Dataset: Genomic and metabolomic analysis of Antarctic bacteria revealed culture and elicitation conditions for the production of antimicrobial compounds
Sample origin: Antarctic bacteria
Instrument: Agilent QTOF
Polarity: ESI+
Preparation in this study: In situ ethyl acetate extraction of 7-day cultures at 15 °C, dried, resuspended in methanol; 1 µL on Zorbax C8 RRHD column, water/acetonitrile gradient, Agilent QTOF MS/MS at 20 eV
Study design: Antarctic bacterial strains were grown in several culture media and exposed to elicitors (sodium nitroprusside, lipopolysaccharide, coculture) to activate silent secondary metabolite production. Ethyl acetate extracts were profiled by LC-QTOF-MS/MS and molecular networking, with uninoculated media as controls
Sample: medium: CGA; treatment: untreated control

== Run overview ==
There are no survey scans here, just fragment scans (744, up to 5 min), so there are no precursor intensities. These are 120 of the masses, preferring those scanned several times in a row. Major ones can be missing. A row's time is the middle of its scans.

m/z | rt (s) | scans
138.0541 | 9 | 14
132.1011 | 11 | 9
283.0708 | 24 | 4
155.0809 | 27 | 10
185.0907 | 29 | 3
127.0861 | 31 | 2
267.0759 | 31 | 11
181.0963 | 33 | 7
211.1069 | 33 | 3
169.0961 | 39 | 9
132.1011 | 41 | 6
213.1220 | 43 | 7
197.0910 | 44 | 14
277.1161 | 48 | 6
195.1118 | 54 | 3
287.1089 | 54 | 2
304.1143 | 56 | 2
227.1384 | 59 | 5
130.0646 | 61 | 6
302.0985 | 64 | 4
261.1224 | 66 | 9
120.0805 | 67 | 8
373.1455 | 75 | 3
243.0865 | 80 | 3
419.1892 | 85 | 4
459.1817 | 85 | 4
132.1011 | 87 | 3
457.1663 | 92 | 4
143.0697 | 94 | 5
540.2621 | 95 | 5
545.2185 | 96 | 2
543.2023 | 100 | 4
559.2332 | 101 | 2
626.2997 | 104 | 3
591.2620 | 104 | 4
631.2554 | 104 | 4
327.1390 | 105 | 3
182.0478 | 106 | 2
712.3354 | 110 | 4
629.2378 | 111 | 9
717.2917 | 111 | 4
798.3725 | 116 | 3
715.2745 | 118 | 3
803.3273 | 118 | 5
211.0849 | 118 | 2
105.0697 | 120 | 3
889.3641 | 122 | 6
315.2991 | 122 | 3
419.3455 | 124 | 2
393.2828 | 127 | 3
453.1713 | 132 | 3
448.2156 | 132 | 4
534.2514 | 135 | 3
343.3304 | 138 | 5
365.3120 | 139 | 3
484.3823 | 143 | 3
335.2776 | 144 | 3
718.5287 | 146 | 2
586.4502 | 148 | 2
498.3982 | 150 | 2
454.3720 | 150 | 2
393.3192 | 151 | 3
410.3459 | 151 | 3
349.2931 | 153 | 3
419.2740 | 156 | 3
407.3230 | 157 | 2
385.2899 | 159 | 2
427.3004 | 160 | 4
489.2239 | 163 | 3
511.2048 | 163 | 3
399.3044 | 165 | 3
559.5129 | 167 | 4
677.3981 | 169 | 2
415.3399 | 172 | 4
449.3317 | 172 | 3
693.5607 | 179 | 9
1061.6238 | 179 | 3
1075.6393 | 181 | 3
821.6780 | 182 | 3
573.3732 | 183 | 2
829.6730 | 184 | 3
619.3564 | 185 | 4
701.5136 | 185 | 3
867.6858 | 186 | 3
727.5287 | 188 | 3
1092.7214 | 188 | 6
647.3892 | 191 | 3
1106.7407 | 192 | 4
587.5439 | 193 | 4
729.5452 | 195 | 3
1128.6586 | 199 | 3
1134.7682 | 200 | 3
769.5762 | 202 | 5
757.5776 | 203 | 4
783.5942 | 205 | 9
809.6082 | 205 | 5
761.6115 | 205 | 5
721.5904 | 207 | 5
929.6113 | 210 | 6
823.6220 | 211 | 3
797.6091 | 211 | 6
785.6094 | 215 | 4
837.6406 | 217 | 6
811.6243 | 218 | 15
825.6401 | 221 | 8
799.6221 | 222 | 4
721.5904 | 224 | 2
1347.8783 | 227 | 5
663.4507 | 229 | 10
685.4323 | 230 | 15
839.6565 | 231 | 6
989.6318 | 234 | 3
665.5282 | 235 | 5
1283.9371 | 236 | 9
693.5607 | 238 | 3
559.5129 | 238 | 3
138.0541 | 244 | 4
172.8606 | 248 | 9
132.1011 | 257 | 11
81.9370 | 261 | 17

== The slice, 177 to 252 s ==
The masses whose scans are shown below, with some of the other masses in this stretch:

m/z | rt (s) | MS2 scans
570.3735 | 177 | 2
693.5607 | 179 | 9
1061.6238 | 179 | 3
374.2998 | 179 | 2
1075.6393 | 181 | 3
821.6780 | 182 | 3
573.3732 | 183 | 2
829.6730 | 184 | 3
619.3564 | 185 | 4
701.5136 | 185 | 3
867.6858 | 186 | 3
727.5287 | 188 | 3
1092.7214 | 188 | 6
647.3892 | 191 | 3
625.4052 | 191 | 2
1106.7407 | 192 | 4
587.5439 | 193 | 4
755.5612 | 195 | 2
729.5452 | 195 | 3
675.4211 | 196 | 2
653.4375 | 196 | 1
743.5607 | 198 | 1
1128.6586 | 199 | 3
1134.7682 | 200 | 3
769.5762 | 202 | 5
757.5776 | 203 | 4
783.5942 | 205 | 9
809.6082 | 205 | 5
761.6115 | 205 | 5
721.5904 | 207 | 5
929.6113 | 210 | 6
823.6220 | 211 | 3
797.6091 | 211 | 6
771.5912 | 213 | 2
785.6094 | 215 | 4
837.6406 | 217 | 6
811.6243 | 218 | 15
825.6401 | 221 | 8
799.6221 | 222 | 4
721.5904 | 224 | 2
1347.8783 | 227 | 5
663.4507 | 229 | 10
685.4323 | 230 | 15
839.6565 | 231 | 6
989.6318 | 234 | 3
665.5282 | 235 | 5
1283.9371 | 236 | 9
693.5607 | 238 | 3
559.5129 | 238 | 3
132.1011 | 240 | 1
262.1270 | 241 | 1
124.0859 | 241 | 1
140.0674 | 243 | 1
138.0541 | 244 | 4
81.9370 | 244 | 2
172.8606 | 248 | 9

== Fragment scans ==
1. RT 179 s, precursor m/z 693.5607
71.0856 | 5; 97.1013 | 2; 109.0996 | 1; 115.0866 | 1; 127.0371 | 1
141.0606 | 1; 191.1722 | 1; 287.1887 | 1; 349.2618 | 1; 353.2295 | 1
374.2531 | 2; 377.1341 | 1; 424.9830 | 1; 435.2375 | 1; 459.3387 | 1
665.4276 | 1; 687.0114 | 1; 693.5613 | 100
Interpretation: By mass alone: 115.0866 C5H11N2O+, 97.1013 C7H13+, 71.0856 C5H11+.

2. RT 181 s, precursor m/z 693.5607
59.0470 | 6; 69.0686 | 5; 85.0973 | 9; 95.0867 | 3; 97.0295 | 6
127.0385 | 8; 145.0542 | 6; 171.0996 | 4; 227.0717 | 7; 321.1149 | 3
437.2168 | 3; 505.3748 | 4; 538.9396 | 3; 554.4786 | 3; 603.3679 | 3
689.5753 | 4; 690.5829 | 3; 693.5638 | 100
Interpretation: By mass alone: 97.0295 C5H5O2+, 95.0867 C7H11+, 69.0686 C5H9+.

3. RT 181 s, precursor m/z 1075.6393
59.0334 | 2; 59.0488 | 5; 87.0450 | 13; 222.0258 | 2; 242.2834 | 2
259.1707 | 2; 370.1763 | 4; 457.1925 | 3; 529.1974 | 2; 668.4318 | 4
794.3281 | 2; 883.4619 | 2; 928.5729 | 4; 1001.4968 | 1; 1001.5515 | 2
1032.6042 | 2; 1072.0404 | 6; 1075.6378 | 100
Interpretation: By mass alone: 87.0450 C4H7O2+, 59.0488 C3H7O+.

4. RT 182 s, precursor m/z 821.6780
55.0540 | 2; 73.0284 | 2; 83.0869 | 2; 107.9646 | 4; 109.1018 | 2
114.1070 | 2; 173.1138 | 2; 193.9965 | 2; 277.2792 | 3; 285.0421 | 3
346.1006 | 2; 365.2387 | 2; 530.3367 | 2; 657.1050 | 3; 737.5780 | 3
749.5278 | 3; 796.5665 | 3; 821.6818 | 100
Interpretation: By mass alone: 109.1018 C8H13+, 83.0869 C6H11+, 73.0284 C3H5O2+, 55.0540 C4H7+.

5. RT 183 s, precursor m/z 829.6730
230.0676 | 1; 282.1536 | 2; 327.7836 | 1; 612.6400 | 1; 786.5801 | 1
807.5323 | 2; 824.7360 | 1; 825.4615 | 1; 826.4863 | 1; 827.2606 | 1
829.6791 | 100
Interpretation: Tentative composition C48H93O10+. Another ion of the same compound would help confirm this.

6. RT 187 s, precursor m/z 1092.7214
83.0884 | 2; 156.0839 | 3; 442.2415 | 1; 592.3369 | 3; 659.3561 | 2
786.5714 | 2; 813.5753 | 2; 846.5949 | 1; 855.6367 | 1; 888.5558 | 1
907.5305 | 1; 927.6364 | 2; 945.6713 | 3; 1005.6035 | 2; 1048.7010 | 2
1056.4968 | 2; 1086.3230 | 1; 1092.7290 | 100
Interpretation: Unknown.

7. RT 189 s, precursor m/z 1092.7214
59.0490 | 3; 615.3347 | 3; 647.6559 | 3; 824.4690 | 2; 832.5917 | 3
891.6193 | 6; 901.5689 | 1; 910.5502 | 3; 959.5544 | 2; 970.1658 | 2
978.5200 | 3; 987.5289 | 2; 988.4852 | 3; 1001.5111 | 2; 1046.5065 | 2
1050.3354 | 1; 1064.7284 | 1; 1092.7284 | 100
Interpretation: Neutral losses: CO to 1064.7284. By mass alone: 59.0490 C3H7O+.

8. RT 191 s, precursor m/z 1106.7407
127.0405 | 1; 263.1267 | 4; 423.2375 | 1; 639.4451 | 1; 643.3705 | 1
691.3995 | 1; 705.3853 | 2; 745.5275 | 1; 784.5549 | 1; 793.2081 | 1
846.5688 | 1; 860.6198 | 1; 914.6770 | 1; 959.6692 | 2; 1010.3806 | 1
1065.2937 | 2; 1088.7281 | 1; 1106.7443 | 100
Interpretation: Neutral losses: H2O to 1088.7281.

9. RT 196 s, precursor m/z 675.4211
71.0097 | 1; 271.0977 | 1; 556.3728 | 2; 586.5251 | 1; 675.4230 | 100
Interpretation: C40H60NaO7+; most likely C40H60O7 as [M+Na]+. No structure assigned. A better scan would help confirm this. Estimated probability 0.71.
Annotated peaks: 71.0097 CH4NaO2+ | 271.0977 C16H15O4+ | 675.4230 C40H60NaO7+ (precursor)

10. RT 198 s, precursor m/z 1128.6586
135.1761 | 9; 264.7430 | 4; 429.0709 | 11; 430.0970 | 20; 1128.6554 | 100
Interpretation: Tentative composition C54H94N7O18+. A better scan would help confirm this. Estimated probability 0.70.

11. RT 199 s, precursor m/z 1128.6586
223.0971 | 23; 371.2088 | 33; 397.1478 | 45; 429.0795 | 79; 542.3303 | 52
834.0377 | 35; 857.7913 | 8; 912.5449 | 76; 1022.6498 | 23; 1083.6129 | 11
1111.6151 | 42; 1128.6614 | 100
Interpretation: Tentative composition C54H94N7O18+. A better scan would help confirm this. Estimated probability 0.70.

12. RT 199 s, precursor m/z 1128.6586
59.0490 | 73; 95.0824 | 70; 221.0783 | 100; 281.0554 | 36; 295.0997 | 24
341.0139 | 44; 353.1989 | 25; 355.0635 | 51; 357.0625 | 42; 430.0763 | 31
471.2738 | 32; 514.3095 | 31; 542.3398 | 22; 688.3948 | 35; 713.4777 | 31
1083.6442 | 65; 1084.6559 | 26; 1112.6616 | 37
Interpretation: Tentative composition C54H94N7O18+. Estimated probability 0.71.
Annotated peaks: 59.0490 C3H7O+ | 1083.6442 C53H91N6O17+ loss of CH3NO

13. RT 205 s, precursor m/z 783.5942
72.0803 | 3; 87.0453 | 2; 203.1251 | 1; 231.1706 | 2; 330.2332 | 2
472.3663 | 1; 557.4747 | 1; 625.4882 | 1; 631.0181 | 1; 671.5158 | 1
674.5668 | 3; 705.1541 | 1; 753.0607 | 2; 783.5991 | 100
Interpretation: By mass alone: 87.0453 C4H7O2+, 72.0803 C4H10N+.

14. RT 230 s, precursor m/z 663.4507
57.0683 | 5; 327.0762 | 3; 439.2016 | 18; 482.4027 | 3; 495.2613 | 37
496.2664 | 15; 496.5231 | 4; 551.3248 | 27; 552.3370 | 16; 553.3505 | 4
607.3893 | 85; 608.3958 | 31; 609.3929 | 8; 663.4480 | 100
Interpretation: [M+H]+, C42H63O4P, CC(C)(C)c1ccc(OP(=O)(Oc2ccc(C(C)(C)C)cc2C(C)(C)C)Oc2ccc(C(C)(C)C)cc2C(C)(C)C)c(C(C)(C)C)c1, Tris(2,4-di-tert-butylphenyl)phosphate [level 2] No standard was run, so an isomer is possible.
Annotated peaks: 439.2016 C26H32O4P+ | 551.3248 C34H48O4P+ loss of C8H16 | 607.3893 C38H56O4P+ loss of C4H8 | 663.4480 C42H64O4P+ (precursor)

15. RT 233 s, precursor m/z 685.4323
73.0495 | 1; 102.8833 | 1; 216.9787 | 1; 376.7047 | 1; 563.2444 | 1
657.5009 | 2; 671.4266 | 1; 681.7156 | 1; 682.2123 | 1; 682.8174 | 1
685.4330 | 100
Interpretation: Appears at about the same time as scan 14, and together they fit one molecule, C42H63O4P, as [M+H]+ there and [M+Na]+ here. The ion is then C42H63NaO4P+.

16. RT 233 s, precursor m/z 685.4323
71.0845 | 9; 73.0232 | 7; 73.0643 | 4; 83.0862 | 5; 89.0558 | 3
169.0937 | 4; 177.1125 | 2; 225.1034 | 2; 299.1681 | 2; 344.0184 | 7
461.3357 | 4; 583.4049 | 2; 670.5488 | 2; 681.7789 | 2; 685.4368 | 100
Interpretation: Appears at about the same time as scan 14, and together they fit one molecule, C42H63O4P, as [M+H]+ there and [M+Na]+ here. That would make the ion C42H63NaO4P+.

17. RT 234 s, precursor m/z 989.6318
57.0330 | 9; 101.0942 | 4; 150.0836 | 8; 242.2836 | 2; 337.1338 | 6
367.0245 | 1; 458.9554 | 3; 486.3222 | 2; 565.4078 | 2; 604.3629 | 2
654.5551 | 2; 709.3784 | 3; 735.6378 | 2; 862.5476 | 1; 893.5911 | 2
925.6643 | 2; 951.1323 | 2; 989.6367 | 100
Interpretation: By mass alone: 57.0330 C3H5O+.

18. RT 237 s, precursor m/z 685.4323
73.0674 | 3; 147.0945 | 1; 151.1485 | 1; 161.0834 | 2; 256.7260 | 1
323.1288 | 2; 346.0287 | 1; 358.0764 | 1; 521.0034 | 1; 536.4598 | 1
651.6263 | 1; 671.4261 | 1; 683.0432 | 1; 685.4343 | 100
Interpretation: Elutes with scan 14, and together they fit one molecule, C42H63O4P, as [M+H]+ there and [M+Na]+ here. So this ion is probably C42H63NaO4P+.

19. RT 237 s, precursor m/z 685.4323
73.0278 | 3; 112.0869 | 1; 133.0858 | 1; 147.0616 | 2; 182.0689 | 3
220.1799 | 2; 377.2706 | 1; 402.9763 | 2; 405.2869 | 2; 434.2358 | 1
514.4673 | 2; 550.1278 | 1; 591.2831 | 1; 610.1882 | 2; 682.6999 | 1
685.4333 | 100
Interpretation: Elutes with scan 14, and the two masses fit one molecule, C42H63O4P, as [M+H]+ there and [M+Na]+ here. The ion is then C42H63NaO4P+.

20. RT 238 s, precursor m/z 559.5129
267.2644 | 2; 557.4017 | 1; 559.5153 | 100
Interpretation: Ion formula C34H68N2NaO2+; adduct and structure open. Another ion of the same compound would help confirm this.

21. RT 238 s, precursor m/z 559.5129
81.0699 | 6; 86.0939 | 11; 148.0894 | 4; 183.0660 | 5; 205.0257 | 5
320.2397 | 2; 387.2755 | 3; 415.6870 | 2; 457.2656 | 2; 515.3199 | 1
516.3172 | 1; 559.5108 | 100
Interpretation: Ion formula C34H68N2NaO2+; adduct and structure open. Another ion of the same compound would help confirm this.

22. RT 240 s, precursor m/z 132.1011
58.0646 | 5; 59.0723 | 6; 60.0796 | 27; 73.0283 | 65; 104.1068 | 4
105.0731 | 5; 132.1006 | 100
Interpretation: C6H14NO2+; most likely C6H13NO2 as [M+H]+. No structure assigned. Estimated probability 0.76.
Annotated peaks: 58.0646 C3H8N+ loss of C3H6O2 | 60.0796 C3H10N+ loss of C3H4O2 | 73.0283 C3H5O2+ loss of C3H9N | 104.1068 C5H14NO+ loss of CO | 132.1006 C6H14NO2+ (precursor)

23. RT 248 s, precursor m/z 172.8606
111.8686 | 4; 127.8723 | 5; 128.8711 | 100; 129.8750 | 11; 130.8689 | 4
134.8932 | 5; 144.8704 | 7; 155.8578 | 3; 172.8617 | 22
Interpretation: Reads as inorganic or metal-containing ion. Estimated probability 0.80.

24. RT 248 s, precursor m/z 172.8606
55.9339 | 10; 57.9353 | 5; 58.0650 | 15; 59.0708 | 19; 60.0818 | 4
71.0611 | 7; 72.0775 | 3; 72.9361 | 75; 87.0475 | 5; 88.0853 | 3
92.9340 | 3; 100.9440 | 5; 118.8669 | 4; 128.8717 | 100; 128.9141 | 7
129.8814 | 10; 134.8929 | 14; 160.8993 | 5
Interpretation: Reads as inorganic or metal-containing ion. Estimated probability 0.80.

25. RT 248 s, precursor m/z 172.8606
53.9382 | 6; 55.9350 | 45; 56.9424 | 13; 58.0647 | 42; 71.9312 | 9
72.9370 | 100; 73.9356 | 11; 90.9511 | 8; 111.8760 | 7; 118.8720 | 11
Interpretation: Reads as inorganic or metal-containing ion. Estimated probability 0.80.

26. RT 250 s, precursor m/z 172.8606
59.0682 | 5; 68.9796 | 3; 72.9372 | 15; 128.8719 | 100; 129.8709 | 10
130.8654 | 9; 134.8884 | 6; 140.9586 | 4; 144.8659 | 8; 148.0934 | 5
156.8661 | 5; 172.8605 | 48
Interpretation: Reads as inorganic or metal-containing ion. Estimated probability 0.80.

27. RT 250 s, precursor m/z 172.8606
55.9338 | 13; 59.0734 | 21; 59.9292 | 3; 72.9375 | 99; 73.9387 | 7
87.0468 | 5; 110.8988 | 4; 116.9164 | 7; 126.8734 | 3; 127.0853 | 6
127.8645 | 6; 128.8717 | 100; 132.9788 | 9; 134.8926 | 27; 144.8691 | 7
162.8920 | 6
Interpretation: Reads as inorganic or metal-containing ion. Estimated probability 0.80.

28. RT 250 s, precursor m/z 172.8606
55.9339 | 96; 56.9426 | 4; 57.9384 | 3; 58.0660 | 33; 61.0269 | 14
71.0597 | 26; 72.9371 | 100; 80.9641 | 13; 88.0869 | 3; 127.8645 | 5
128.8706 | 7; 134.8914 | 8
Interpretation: Reads as inorganic or metal-containing ion. Estimated probability 0.80.

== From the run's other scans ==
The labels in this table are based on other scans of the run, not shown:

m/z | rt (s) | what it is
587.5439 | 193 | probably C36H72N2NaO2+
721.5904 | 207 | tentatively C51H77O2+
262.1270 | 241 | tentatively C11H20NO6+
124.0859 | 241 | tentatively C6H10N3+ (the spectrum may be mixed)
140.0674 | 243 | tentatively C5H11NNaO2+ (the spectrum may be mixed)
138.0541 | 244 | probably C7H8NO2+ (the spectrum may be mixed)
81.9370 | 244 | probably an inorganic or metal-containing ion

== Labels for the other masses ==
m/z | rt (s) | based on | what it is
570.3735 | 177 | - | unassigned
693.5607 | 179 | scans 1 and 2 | unassigned
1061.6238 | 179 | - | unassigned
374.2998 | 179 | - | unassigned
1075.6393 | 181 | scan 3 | unassigned
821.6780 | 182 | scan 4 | unassigned
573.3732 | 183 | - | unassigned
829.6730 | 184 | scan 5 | tentatively C48H93O10+
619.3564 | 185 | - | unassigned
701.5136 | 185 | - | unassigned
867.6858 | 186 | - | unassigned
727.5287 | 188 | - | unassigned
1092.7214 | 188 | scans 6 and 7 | unassigned
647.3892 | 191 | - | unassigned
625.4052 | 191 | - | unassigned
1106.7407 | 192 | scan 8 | unassigned
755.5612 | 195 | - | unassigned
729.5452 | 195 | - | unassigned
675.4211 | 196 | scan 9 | probably C40H60O7 [M+Na]+
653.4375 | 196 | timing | probably [M+H]+ of the molecule that gives 675.4211 (C40H60O7)
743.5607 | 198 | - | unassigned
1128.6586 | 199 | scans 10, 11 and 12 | tentatively C54H94N7O18+
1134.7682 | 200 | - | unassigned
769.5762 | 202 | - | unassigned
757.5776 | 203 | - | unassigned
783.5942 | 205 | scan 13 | unassigned
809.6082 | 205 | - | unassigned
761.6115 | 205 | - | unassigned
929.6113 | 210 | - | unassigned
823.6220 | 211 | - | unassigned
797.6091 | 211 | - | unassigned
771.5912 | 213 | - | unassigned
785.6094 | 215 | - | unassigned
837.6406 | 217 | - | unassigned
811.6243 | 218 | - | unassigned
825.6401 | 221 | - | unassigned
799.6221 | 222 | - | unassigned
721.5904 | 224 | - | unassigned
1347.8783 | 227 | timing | probably [2M+Na]+ of the molecule that gives 663.4507 (putatively Tris(2,4-di-tert-butylphenyl)phosphate), usually a lab contaminant
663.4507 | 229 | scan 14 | putatively Tris(2,4-di-tert-butylphenyl)phosphate, C42H63O4P [M+H]+, usually a lab contaminant
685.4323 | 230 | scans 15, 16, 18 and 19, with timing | probably [M+Na]+ of the molecule that gives 663.4507 (putatively Tris(2,4-di-tert-butylphenyl)phosphate), usually a lab contaminant
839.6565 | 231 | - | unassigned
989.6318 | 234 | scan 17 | unassigned
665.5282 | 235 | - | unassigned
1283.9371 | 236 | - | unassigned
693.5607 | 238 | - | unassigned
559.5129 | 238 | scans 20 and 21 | probably C34H68N2NaO2+
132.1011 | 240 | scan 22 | probably C6H13NO2 [M+H]+
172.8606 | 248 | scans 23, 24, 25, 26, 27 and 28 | probably an inorganic or metal-containing ion

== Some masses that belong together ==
- At 196 s, 2 masses probably come from one molecule, C40H60O7: 675.4211 [M+Na]+ and 653.4375 [M+H]+.
- At 229 s, 3 masses probably come from one molecule, putatively Tris(2,4-di-tert-butylphenyl)phosphate (C42H63O4P), usually a lab contaminant: 663.4507 [M+H]+, 685.4323 [M+Na]+ and 1347.8783 [2M+Na]+.